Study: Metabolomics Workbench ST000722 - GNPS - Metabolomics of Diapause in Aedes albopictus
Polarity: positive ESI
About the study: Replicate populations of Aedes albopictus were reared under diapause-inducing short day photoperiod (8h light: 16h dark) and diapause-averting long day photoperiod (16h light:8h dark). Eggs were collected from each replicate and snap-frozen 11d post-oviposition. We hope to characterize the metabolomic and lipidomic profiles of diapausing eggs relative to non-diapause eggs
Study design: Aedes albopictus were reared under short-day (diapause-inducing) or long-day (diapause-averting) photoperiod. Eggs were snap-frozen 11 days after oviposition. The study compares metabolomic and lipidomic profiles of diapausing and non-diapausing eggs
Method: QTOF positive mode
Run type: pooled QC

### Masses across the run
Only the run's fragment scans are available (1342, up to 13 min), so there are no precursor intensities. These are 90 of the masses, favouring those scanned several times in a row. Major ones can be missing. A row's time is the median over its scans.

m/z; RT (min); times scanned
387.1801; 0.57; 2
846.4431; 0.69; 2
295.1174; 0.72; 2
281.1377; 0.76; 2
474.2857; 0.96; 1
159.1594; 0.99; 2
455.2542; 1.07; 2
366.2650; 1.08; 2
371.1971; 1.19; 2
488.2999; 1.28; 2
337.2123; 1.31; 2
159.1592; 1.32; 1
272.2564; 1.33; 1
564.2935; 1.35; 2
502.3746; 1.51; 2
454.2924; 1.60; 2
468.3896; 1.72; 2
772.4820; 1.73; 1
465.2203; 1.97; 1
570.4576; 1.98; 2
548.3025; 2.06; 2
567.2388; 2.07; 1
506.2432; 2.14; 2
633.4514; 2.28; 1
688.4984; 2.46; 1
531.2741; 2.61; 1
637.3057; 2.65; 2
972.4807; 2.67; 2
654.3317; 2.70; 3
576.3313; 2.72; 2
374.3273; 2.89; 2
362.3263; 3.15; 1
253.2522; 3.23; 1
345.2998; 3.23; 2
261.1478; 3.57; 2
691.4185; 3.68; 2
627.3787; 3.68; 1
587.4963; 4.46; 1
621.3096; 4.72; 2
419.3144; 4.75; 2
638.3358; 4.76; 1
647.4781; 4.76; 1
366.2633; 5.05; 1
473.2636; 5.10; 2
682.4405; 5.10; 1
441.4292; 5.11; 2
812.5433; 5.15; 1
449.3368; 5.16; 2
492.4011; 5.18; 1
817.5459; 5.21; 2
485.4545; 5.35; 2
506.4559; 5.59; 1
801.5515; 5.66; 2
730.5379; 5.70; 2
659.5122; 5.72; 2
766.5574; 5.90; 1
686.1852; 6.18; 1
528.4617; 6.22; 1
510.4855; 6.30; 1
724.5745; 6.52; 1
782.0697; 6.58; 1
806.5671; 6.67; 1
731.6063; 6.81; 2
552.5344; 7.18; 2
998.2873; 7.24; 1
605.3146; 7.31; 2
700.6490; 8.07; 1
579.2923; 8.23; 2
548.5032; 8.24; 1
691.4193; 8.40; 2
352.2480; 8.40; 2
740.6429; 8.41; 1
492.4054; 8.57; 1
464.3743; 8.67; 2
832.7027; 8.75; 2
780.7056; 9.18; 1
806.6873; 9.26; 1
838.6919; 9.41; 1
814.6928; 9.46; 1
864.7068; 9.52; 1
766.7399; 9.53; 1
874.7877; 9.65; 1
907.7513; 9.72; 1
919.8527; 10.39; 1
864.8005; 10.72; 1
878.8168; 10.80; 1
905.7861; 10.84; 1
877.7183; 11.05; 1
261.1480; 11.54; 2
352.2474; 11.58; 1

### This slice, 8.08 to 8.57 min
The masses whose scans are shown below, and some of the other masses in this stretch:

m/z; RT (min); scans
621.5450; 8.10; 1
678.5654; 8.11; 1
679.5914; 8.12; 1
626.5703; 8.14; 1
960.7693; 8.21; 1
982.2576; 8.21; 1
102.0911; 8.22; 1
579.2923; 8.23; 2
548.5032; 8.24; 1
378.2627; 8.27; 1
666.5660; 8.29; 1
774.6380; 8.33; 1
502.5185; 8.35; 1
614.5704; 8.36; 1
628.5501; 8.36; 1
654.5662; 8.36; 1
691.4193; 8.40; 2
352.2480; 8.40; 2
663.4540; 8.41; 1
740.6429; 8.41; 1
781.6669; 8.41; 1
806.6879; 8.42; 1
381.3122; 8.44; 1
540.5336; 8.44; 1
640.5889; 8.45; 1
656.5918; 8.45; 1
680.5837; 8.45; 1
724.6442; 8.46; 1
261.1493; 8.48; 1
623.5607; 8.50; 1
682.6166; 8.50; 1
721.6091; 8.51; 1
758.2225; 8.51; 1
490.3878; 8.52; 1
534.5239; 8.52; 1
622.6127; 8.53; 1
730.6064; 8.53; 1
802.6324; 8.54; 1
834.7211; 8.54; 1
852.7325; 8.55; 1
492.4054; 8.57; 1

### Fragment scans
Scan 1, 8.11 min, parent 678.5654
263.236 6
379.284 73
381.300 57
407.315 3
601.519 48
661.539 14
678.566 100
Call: Tentative composition C41H76NO6+.
Peaks:
  263.236 = C18H31O+
  379.284 = C23H39O4+
  381.300 = C23H41O4+
  407.315 = C25H43O4+
  601.519 = C39H69O4+ loss of C2H7NO2
  661.539 = C41H73O6+ loss of NH3
  678.566 = C41H76NO6+ (precursor)

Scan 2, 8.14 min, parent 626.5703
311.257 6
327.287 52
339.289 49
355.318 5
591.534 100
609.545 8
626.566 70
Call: Fragments are those of a diacylglycerol. Mass fits DG 17:0_18:1, C38H72O5, as [M+NH4]+.
Peaks:
  311.257 = C19H35O3+
  327.287 = C20H39O3+
  339.289 = C21H39O3+
  591.534 = C38H71O4+ loss of H2O + NH3
  609.545 = C38H73O5+ loss of NH3
  626.566 = C38H76NO5+ (precursor)

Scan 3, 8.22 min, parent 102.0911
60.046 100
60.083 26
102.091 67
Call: Tentative composition C5H12NO+.

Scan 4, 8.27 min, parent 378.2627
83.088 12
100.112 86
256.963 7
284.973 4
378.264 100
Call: Tentative composition C22H36NO4+. A better scan would help confirm this.
Peaks:
  100.112 = C6H14N+
  378.264 = C22H36NO4+ (precursor)

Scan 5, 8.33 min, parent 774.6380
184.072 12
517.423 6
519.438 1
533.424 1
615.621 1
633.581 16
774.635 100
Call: Level 3: PC O-36:1 | C44H88NO7P | [M+H]+. Only the total of carbons and double bonds is known.
Peaks:
  633.581 = C41H77O4+
  774.635 = C44H89NO7P+ (precursor)

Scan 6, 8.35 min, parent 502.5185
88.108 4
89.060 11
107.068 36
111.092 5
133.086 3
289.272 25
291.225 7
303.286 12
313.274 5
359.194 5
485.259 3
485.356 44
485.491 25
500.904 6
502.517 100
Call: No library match. Formula: undetermined. Losses from the precursor: NH3 to 485.491. By mass alone: 133.086 C6H13O3+, 111.092 C6H11N2+, 89.060 C4H9O2+. Often a marker: 89.060 (polyethylene glycol unit); isomers are possible.

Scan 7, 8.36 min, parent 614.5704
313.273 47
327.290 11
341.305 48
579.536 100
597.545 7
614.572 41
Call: diacylglycerol; DG 16:0_18:0; C37H72O5; [M+NH4]+. The spectrum gives chain length, not branching or attachment site.
Peaks:
  313.273 = C19H37O3+
  327.290 = C20H39O3+
  341.305 = C21H41O3+
  579.536 = C37H71O4+ loss of H2O + NH3
  597.545 = C37H73O5+ loss of NH3
  614.572 = C37H76NO5+ (precursor)

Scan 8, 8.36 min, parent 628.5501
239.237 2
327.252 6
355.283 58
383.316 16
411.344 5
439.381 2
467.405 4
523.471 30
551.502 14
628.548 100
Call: Level 3: TG 34:0 | C37H70O6 | [M+NH4]+. Only the total of carbons and double bonds is known.
Peaks:
  239.237 = C16H31O+
  327.252 = C19H35O4+
  355.283 = C21H39O4+
  383.316 = C23H43O4+
  523.471 = C33H63O4+ loss of C4H11NO2
  551.502 = C35H67O4+ loss of C2H7NO2
  628.548 = C37H74NO6+ (precursor)

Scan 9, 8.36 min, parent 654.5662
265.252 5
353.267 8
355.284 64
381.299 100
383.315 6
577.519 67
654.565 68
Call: C39H76NO6+; most likely C39H72O6 as [M+NH4]+. No structure assigned. Class: Glycerolipids.
Peaks:
  265.252 = C18H33O+
  353.267 = C21H37O4+
  355.284 = C21H39O4+
  381.299 = C23H41O4+
  383.315 = C23H43O4+
  577.519 = C37H69O4+ loss of C2H7NO2
  654.565 = C39H76NO6+ (precursor)

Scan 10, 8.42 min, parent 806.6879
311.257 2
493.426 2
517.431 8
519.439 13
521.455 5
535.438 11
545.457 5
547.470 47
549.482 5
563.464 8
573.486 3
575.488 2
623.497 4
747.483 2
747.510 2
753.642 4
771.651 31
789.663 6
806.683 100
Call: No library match. Formula: undetermined. Losses from the precursor: NH3 to 789.663, H2O + NH3 to 771.651.

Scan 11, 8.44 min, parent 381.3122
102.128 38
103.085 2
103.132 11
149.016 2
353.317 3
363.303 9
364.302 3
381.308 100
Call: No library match. Candidate ion formulas, none certain: C22H41N2O3+, score 0.53. If right, neutral C22H40N2O3, [M+H]+. Assuming C22H41N2O3+: fragments: 353.317 C21H41N2O2+, 102.128 C6H16N+. Losses from the precursor: H2O to 363.303.

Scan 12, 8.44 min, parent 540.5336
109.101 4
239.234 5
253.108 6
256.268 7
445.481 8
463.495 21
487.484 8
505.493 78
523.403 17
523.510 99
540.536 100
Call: The ion is C34H70NO3+.

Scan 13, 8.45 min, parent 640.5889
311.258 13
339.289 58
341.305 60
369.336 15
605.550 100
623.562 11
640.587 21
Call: Lipid: DG 18:0_18:1 (C39H74O5, [M+NH4]+).
Peaks:
  311.258 = C19H35O3+
  339.289 = C21H39O3+
  341.305 = C21H41O3+
  369.336 = C23H45O3+
  605.550 = C39H73O4+ loss of H2O + NH3
  623.562 = C39H75O5+ loss of NH3
  640.587 = C39H78NO5+ (precursor)

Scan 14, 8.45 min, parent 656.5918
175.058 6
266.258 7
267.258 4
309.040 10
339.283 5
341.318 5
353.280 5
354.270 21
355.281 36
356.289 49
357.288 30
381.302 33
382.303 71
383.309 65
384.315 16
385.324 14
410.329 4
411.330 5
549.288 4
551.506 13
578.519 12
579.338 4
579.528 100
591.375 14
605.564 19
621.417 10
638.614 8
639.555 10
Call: Tentative composition C41H79NNaO3+. Another ion of the same compound would help confirm this.

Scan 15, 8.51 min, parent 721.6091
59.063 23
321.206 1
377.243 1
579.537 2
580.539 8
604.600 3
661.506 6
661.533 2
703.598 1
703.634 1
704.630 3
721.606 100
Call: The ion is C43H81N2O6+. Another ion of the same compound would help confirm this.

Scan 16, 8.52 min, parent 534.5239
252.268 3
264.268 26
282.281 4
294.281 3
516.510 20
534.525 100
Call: Lipid: Cer 18:1;O2/17:0 (C35H69NO3, [M+H-H2O]+).
Peaks:
  252.268 = C17H34N+
  264.268 = C18H34N+
  294.281 = C19H36NO+
  534.525 = C35H68NO2+ (precursor)

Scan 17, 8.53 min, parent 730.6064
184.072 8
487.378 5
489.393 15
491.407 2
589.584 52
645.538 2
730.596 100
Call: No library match. Candidate ion formulas, none certain: C42H85NO6P+, score 0.18.

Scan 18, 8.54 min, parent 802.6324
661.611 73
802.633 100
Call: [M+H]+ of PE 40:1, C45H88NO8P (rule-based lipid annotation). Sum composition; the individual chains are not resolved.
Peaks:
  661.611 = C43H81O4+ loss of C2H8NO4P
  802.633 = C45H89NO8P+ (precursor)

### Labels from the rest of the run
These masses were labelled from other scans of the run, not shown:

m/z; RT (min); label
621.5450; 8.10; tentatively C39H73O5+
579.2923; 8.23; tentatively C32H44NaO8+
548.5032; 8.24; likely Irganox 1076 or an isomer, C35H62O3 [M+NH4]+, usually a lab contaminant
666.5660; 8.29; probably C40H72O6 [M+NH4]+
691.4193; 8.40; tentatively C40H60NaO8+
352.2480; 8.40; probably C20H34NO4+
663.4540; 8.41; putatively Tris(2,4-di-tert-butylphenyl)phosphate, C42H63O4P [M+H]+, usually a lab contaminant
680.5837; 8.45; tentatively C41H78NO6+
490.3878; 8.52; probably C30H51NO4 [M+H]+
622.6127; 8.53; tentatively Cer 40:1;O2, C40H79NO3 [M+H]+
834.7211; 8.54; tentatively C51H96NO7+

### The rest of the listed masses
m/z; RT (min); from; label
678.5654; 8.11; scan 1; tentatively C41H76NO6+
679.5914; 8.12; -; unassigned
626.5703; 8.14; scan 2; DG 17:0_18:1, C38H72O5 [M+NH4]+
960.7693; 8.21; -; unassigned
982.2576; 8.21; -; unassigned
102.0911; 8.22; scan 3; tentatively C5H12NO+
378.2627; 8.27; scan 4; tentatively C22H36NO4+
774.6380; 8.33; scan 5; PC O-36:1, C44H88NO7P [M+H]+
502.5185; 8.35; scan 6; unassigned
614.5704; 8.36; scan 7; DG 16:0_18:0, C37H72O5 [M+NH4]+
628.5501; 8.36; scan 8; TG 34:0, C37H70O6 [M+NH4]+
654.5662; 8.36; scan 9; probably C39H72O6 [M+NH4]+
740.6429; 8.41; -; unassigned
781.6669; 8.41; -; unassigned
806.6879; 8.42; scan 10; unassigned
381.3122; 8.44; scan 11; unassigned
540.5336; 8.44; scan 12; probably C34H70NO3+
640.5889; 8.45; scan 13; DG 18:0_18:1, C39H74O5 [M+NH4]+
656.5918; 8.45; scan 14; tentatively C41H79NNaO3+
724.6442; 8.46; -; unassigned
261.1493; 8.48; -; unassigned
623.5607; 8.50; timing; probably [M+H]+ of the molecule that gives 640.5889 (DG 18:0_18:1)
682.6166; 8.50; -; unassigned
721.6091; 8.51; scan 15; probably C43H81N2O6+
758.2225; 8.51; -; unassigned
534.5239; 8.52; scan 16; Cer 18:1;O2/17:0, C35H69NO3 [M+H-H2O]+
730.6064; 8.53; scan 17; unassigned
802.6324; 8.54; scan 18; PE 40:1, C45H88NO8P [M+H]+
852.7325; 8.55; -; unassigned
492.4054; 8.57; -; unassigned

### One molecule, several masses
- At 8.45 min, 2 masses probably come from one molecule, DG 18:0_18:1 (C39H74O5): 640.5889 [M+NH4]+ and 623.5607 [M+H]+.